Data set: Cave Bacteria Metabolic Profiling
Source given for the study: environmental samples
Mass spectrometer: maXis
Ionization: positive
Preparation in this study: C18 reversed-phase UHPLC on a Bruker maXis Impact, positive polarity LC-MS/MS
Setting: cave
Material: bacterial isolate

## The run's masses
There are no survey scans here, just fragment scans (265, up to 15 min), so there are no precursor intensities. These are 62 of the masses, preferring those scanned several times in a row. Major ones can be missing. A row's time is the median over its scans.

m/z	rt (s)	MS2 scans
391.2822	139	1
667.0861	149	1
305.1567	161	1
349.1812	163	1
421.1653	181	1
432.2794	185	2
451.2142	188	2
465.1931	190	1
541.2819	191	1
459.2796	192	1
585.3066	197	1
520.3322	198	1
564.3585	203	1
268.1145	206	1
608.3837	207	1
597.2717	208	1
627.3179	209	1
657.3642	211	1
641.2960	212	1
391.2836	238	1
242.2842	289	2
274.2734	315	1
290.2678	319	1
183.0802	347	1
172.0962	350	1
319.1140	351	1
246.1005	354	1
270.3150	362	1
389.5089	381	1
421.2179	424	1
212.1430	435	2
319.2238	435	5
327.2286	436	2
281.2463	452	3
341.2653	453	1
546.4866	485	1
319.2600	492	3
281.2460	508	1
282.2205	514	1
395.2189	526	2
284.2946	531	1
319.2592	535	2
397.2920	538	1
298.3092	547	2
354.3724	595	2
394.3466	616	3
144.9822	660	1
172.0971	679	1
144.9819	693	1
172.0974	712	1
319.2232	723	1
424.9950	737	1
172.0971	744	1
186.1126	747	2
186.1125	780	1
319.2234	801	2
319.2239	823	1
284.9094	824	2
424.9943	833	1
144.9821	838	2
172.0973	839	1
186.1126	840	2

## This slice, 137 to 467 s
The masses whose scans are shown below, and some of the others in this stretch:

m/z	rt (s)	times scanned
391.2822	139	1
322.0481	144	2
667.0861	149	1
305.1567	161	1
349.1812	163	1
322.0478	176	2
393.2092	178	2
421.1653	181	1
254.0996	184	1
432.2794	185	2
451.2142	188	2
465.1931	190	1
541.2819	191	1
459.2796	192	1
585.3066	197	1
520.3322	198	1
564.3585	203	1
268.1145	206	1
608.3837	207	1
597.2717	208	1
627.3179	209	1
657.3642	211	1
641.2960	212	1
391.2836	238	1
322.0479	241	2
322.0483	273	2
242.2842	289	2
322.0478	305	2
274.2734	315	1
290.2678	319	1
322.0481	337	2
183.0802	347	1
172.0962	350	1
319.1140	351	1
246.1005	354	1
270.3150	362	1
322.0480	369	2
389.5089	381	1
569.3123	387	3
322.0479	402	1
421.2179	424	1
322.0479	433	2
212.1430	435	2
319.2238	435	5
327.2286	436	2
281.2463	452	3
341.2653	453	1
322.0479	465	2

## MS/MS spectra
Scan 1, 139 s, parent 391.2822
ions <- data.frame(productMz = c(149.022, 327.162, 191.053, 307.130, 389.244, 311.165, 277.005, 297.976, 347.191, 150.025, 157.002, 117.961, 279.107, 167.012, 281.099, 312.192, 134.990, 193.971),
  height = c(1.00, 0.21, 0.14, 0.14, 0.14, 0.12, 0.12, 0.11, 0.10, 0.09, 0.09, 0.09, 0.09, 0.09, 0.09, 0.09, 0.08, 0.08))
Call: Best ion formula, uncertain: C24H39O4+. This scan alone may not settle the call. Confidence 0.71.
Peak formulas, by exact mass:
- 149.022 C8H5O3+

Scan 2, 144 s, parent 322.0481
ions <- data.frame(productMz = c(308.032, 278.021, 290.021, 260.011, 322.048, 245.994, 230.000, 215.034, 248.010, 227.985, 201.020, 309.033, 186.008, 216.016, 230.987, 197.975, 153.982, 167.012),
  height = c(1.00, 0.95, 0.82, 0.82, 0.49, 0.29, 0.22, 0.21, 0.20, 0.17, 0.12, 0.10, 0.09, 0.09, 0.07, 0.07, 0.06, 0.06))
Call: Mass differences fit CH4O to 290.021. Tentative formulas, best first: C13H12N3O5S+ 0.45. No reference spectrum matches.

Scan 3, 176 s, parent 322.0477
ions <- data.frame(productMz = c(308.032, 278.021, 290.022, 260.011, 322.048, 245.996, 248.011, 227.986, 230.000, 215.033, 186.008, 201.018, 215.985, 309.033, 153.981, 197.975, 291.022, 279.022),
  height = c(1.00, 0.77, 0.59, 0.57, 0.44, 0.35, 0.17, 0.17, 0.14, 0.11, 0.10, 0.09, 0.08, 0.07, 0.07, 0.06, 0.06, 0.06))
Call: Mass differences fit CH4O to 290.022. Tentative formulas, best first: C13H12N3O5S+ 0.25. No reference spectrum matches.

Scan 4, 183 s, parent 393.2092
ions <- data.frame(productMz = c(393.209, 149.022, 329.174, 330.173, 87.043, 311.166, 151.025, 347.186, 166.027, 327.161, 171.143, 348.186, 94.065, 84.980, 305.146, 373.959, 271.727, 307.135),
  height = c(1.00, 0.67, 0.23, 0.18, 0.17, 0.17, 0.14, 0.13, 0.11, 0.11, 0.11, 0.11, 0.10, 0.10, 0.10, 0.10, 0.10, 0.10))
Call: Mass differences fit CH3NO to 348.186. By mass alone: 87.043 C4H7O2+. Formula: undetermined. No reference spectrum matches.

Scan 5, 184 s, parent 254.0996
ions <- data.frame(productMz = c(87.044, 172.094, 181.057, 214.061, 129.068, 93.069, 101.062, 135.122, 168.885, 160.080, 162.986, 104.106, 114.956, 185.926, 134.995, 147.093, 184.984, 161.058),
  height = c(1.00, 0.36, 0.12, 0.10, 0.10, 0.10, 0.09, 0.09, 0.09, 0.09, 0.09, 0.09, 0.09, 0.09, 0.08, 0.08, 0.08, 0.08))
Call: Best ion formula, uncertain: C10H17NNaO5+. Confidence 0.58.
Peak formulas, by exact mass:
- 87.044 C4H7O2+
- 101.062 C5H9O2+
- 104.106 C5H14NO+
- 161.058 C8H10NaO2+ (C2H7NO3 lost)
- 172.094 C6H15NNaO3+ (C4H2O2 lost)
Structure candidates for C10H17NO5 [M+Na]+, most likely first:
- 2-[acetyl(2-acetyloxyethyl)amino]ethyl acetate, CC(=O)OCCN(CCOC(C)=O)C(C)=O, p=0.38
- none of these, p=0.62

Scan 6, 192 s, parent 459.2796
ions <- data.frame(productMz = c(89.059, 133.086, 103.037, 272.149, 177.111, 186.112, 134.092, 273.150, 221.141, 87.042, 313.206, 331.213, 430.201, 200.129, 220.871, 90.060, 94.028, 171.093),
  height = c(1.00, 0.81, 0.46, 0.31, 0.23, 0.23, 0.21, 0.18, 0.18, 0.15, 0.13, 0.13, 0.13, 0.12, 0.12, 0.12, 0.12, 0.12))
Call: Best ion formula, uncertain: C20H43O11+. This scan alone may not settle the call. Much of the strong signal is not assigned to this ion.

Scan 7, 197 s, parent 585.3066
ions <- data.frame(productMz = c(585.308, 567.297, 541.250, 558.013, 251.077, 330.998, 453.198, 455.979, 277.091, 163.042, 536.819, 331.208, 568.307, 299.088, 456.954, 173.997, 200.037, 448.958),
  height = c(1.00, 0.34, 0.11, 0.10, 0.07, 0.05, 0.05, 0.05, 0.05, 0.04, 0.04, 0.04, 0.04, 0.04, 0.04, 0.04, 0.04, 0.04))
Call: Mass differences fit H2O to 567.297. Tentative formulas, best first: C34H41N4O5+ 0.13. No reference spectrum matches.

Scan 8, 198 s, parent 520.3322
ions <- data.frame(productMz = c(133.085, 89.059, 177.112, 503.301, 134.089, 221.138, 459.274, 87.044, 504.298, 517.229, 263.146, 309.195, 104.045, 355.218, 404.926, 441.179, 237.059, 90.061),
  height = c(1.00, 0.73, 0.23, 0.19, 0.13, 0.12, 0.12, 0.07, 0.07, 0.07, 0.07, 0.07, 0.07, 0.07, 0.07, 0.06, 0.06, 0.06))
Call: Likely undecaethylene glycol, OCCOCCOCCOCCOCCOCCOCCOCCOCCOCCOCCO (C22H46O12, [M+NH4]+). This scan alone may not settle the call. Confidence 0.78.
Peak formulas, by exact mass:
- 87.044 C4H7O2+
- 89.059 C4H9O2+ (*CCOCCO)
- 133.085 C6H13O3+ (*CCOCCOCCO)
- 177.112 C8H17O4+ (*CCOCCOCCOCCO)
- 221.138 C10H21O5+ (*CCOCCOCCOCCOCCO)
- 237.059 C8H13O8+
- 263.146 C19H19O+
- 503.301 C22H47O12+ (NH3 lost)
- 504.298 C21H46NO12+ (CH4 lost)
Structure candidates for C22H46O12 [M+NH4]+, most likely first:
- undecaethylene glycol, OCCOCCOCCOCCOCCOCCOCCOCCOCCOCCOCCO, p=0.78
- CCOC(O)COCCOCCOCCOCCOCCOCCOCCOCCOCCO, p=0.04
- none of these, p=0.18

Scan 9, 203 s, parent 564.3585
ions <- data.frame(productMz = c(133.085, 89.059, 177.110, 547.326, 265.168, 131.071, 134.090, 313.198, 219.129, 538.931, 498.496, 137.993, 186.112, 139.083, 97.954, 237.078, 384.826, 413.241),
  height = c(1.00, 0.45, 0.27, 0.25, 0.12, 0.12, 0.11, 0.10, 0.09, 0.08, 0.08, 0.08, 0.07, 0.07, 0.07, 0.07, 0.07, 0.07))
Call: Likely dodecaethylene glycol, OCCOCCOCCOCCOCCOCCOCCOCCOCCOCCOCCOCCO (C24H50O13, [M+NH4]+). Confidence 0.83. Likely class: Organooxygen compounds.
Peak formulas, by exact mass:
- 89.059 C4H9O2+ (*CCOCCO)
- 131.071 C6H11O3+
- 133.085 C6H13O3+ (*CCOCCOCCO)
- 186.112 C9H16NO3+
- 237.078 C12H13O5+
Structure candidates for C24H50O13 [M+NH4]+, most likely first:
- dodecaethylene glycol, OCCOCCOCCOCCOCCOCCOCCOCCOCCOCCOCCOCCO, p=0.83
- none of these, p=0.17

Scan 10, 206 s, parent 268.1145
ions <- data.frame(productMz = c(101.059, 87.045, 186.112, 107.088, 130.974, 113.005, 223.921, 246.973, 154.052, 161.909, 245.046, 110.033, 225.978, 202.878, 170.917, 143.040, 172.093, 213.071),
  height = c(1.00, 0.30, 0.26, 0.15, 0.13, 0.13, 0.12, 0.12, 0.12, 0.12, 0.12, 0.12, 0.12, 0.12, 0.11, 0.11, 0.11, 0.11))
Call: By mass alone: 110.033 C4H4N3O+, 87.045 C4H7O2+. Formula: undetermined. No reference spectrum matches.

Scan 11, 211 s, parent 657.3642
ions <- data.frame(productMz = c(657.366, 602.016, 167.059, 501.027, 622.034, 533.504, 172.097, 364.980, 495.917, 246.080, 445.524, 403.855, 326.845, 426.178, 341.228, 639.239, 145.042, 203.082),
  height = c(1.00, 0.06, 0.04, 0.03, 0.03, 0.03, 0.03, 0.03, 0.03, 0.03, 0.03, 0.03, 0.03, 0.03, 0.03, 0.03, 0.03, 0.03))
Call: Best ion formula, uncertain: C28H58NaO15+. This ion alone may not settle the call.

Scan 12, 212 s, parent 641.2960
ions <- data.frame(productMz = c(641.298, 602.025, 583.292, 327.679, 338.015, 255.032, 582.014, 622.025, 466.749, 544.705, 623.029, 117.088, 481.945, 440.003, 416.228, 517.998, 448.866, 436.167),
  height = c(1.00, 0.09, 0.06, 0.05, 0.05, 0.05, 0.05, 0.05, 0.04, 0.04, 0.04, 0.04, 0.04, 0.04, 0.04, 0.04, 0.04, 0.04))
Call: Best ion formula, uncertain: C34H42N4NaO7+. This ion alone may not settle the call.

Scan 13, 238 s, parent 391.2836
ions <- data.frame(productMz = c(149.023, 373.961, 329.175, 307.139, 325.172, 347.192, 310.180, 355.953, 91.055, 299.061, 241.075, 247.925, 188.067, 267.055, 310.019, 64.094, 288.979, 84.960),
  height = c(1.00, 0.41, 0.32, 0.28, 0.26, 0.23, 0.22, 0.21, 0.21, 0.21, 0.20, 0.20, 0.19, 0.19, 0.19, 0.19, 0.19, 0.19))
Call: Best ion formula, uncertain: C24H39O4+. Much of the strong signal is not assigned to this ion.

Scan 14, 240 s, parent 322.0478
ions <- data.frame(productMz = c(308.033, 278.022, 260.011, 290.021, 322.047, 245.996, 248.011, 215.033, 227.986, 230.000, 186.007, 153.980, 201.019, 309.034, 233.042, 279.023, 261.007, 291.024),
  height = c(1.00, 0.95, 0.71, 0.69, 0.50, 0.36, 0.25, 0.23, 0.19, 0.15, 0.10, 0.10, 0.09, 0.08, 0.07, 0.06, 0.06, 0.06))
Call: Mass differences fit CH4O to 290.021. Tentative formulas, best first: C13H12N3O5S+ 0.42. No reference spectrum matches.

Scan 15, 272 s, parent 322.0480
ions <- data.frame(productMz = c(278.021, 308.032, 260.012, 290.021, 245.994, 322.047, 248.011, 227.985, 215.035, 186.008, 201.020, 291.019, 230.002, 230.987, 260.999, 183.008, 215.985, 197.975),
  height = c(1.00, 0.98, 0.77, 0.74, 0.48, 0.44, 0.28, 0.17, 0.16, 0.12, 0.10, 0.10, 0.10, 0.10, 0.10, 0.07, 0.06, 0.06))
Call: Mass differences fit CH4O to 290.021. Tentative formulas, best first: C13H12N3O5S+ 0.52. The first would be C13H11N3O5S as [M+H]+. If C13H12N3O5S+: assigned product ions: 308.032 C12H10N3O5S+, 290.021 C12H8N3O4S+, 278.021 C11H8N3O4S+, 260.012 C11H6N3O3S+, 248.011 C10H6N3O3S+. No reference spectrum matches.

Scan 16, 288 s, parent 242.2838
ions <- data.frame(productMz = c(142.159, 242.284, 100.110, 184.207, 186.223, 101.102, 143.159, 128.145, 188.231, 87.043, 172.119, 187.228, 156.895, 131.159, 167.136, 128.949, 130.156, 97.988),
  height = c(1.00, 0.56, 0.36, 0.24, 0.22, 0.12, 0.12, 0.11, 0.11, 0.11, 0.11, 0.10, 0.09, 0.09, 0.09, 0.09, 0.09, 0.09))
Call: [M]+ of C16H36N; best candidate, uncertain: Tetrabutylammonium, CCCC[N+](CCCC)(CCCC)CCCC. Confidence 0.61. Likely class: Organonitrogen compounds.
Peak formulas, by exact mass:
- 128.145 C8H18N+
- 142.159 C9H20N+
- 184.207 C12H26N+ (C4H10 lost)
- 186.223 C12H28N+ (C4H8 lost)
- 242.284 C16H36N+ (precursor)
Structure candidates for C16H36N [M]+, most likely first:
- Tetrabutylammonium, CCCC[N+](CCCC)(CCCC)CCCC, p=0.61
- dibutyl-ethyl-hexylazanium, CCCCCC[N+](CC)(CCCC)CCCC, p=0.07
- dibutyl-bis(2-methylpropyl)azanium, CCCC[N+](CCCC)(CC(C)C)CC(C)C, p=0.05
- tributyl(2-methylpropyl)azanium, CCCC[N+](CCCC)(CCCC)CC(C)C, p=0.05
- none of these, p=0.22

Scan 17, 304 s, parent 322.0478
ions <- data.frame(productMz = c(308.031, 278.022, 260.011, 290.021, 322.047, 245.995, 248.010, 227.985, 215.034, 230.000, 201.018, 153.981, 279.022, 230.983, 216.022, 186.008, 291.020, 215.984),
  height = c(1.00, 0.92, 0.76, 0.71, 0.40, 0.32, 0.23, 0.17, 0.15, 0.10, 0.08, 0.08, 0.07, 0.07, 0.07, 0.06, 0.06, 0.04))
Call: Mass differences fit CH4O to 290.021. Tentative formulas, best first: C13H12N3O5S+ 0.34. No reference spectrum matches.

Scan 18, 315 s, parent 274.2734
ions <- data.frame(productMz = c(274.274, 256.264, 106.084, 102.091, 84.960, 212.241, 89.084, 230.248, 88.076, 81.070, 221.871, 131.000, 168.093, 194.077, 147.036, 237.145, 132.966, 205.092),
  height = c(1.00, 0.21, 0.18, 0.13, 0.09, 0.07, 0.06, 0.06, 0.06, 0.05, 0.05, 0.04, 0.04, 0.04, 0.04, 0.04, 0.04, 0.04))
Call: Best ion formula, uncertain: C16H36NO2+.

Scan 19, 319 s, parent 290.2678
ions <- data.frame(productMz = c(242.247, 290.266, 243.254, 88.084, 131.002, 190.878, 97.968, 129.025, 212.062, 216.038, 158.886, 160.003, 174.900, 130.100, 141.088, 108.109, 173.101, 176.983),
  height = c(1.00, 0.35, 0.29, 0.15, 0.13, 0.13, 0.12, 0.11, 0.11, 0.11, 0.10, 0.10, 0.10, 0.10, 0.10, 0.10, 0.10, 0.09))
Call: Best ion formula, uncertain: C16H36NO3+. This scan alone may not settle the call.

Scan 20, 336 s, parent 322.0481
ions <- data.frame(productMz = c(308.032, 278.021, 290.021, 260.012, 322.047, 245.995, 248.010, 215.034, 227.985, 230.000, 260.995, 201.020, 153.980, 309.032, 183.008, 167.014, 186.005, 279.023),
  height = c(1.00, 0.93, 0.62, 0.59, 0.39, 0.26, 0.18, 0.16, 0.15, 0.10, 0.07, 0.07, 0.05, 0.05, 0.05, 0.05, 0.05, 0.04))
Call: Mass differences fit CH4O to 290.021. Tentative formulas, best first: C13H12N3O5S+ 0.54. The first would be C13H11N3O5S as [M+H]+. If C13H12N3O5S+: fragment formulas: 308.032 C12H10N3O5S+, 290.021 C12H8N3O4S+, 278.021 C11H8N3O4S+, 260.012 C11H6N3O3S+, 248.010 C10H6N3O3S+, 215.034 C12H7O4+, 153.980 C2H4NO5S+. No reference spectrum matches.

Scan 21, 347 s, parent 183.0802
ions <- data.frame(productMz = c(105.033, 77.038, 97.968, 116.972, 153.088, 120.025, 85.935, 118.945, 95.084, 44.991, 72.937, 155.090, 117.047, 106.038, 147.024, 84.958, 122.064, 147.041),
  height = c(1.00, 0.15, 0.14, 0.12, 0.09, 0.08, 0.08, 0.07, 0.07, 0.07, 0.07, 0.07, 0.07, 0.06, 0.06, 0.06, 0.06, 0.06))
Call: [M+H]+ of C13H10O; best candidate, uncertain: Benzophenone, O=C(c1ccccc1)c1ccccc1. Confidence 0.57.
Peak formulas, by exact mass:
- 77.038 C6H5+
- 105.033 C7H5O+ (C6H6 lost)
Structure candidates for C13H10O [M+H]+, most likely first:
- Benzophenone, O=C(c1ccccc1)c1ccccc1, p=0.57
- Carlina oxide, C(#Cc1ccco1)Cc1ccccc1, p=0.04
- none of these, p=0.39

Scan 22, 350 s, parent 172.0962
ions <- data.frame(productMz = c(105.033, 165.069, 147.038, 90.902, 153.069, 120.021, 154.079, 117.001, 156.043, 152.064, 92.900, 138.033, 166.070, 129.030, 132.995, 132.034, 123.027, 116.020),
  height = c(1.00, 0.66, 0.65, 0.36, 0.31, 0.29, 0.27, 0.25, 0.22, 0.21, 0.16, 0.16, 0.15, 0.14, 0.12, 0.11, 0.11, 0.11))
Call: Best ion formula, uncertain: C8H14NO3+. This scan alone may not settle the call. Much of the strong signal is not assigned to this ion.

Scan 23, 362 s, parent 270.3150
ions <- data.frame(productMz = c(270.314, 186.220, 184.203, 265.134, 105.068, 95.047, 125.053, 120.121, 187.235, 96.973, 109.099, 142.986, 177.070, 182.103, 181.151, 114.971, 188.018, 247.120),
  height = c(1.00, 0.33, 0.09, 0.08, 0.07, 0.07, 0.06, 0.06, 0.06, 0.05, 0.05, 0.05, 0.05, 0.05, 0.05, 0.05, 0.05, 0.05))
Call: Best ion formula, uncertain: C18H40N+.

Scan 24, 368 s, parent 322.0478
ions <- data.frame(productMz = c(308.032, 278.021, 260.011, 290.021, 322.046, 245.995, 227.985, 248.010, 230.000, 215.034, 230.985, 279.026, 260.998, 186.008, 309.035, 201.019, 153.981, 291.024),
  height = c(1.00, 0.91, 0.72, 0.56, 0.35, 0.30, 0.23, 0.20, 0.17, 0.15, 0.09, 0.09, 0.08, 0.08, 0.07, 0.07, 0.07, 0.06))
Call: Mass differences fit CH4O to 290.021. Tentative formulas, best first: C13H12N3O5S+ 0.40. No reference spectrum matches.

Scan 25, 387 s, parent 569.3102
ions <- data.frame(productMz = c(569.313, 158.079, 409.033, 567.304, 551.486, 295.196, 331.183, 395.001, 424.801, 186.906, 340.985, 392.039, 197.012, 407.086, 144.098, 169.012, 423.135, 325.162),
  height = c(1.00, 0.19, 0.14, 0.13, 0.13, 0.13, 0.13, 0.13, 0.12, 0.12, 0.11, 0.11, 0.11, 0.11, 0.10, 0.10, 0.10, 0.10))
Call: Best ion formula, uncertain: C26H50O11P+. This scan alone may not settle the call. Much of the strong signal is not assigned to this ion.

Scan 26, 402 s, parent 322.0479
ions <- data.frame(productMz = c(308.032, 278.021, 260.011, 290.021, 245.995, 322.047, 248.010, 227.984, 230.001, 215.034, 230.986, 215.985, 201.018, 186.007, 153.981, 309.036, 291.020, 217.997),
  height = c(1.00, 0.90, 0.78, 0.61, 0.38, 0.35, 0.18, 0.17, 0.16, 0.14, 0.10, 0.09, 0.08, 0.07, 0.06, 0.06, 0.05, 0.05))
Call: Mass differences fit CH4O to 290.021, C3H9NO2 to 230.986. Tentative formulas, best first: C13H12N3O5S+ 0.41. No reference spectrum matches.

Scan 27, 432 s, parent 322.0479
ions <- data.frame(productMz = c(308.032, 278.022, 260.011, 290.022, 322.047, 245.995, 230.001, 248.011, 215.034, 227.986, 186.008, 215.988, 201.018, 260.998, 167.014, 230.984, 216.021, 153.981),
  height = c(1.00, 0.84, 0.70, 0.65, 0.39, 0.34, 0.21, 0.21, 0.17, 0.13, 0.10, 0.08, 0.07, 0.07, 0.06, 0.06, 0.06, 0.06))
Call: Mass differences fit CH4O to 290.022. Tentative formulas, best first: C13H12N3O5S+ 0.51. The first would be C13H11N3O5S as [M+H]+. If C13H12N3O5S+: fragments: 308.032 C12H10N3O5S+, 290.022 C12H8N3O4S+, 278.022 C11H8N3O4S+, 260.011 C11H6N3O3S+, 248.011 C10H6N3O3S+, 215.034 C12H7O4+, 153.981 C2H4NO5S+. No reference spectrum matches.

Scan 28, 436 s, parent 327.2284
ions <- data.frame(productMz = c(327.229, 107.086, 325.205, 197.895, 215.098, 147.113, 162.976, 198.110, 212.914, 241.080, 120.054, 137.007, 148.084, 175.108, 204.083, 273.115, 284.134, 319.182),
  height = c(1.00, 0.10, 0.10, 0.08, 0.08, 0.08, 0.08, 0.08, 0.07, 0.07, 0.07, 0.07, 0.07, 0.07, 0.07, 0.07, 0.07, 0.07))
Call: Best ion formula, uncertain: C22H31O2+. This scan alone may not settle the call.

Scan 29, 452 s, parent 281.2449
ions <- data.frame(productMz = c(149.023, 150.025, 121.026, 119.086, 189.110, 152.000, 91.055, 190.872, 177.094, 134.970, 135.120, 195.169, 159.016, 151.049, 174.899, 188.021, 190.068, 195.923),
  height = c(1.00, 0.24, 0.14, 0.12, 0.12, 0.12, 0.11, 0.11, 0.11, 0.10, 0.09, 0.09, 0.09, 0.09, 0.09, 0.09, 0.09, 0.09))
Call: Best ion formula, uncertain: C18H33O2+. This scan alone may not settle the call. Much of the strong signal is not assigned to this ion.

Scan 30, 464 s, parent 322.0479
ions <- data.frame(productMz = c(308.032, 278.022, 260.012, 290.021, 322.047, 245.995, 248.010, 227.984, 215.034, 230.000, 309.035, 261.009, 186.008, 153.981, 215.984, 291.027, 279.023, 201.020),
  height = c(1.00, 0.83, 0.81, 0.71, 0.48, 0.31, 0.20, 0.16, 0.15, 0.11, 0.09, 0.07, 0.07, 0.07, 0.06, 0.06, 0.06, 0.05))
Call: Mass differences fit CH4O to 290.021. Tentative formulas, best first: C13H12N3O5S+ 0.47. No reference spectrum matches.

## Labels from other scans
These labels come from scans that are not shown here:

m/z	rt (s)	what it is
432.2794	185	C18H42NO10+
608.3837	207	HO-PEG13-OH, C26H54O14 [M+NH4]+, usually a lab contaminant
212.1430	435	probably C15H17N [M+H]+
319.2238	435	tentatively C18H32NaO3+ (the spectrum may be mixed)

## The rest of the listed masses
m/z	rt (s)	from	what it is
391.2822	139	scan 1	tentatively C24H39O4+
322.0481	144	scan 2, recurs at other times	unknown (perhaps background, or a peak's tail)
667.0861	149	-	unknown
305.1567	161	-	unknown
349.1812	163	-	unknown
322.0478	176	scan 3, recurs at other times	unknown (perhaps background, or a peak's tail)
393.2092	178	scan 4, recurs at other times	unknown (perhaps background, or a peak's tail)
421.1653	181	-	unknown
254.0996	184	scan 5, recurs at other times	tentatively C10H17NNaO5+ (perhaps background, or a peak's tail)
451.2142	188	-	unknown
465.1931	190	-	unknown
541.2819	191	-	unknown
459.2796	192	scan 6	tentatively C20H43O11+ (the spectrum may be mixed)
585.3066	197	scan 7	unknown
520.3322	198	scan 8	likely undecaethylene glycol, C22H46O12 [M+NH4]+, usually a lab contaminant
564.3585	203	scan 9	likely dodecaethylene glycol, C24H50O13 [M+NH4]+, usually a lab contaminant
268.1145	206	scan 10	unknown
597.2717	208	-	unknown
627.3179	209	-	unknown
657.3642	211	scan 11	tentatively C28H58NaO15+
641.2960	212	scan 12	tentatively C34H42N4NaO7+
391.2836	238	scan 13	tentatively C24H39O4+ (the spectrum may be mixed)
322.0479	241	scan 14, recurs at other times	unknown (perhaps background, or a peak's tail)
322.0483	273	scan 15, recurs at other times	unknown (perhaps background, or a peak's tail)
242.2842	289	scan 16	tentatively Tetrabutylammonium, C16H36N [M]+, usually a lab contaminant
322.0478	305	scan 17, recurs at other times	unknown (perhaps background, or a peak's tail)
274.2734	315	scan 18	tentatively C16H36NO2+
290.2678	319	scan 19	tentatively C16H36NO3+
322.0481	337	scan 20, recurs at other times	unknown (perhaps background, or a peak's tail)
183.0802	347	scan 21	tentatively Benzophenone, C13H10O [M+H]+, usually a lab contaminant
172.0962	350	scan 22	tentatively C8H14NO3+ (the spectrum may be mixed)
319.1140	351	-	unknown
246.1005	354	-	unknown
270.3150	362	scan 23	tentatively C18H40N+
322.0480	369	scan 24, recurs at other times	unknown (perhaps background, or a peak's tail)
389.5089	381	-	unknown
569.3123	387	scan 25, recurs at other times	tentatively C26H50O11P+ (the spectrum may be mixed) (perhaps background, or a peak's tail)
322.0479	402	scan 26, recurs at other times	unknown (perhaps background, or a peak's tail)
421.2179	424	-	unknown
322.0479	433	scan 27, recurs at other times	unknown (perhaps background, or a peak's tail)
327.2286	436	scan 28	tentatively C22H31O2+
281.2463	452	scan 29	tentatively C18H33O2+ (the spectrum may be mixed)
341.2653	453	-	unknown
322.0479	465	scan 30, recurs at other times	unknown (perhaps background, or a peak's tail)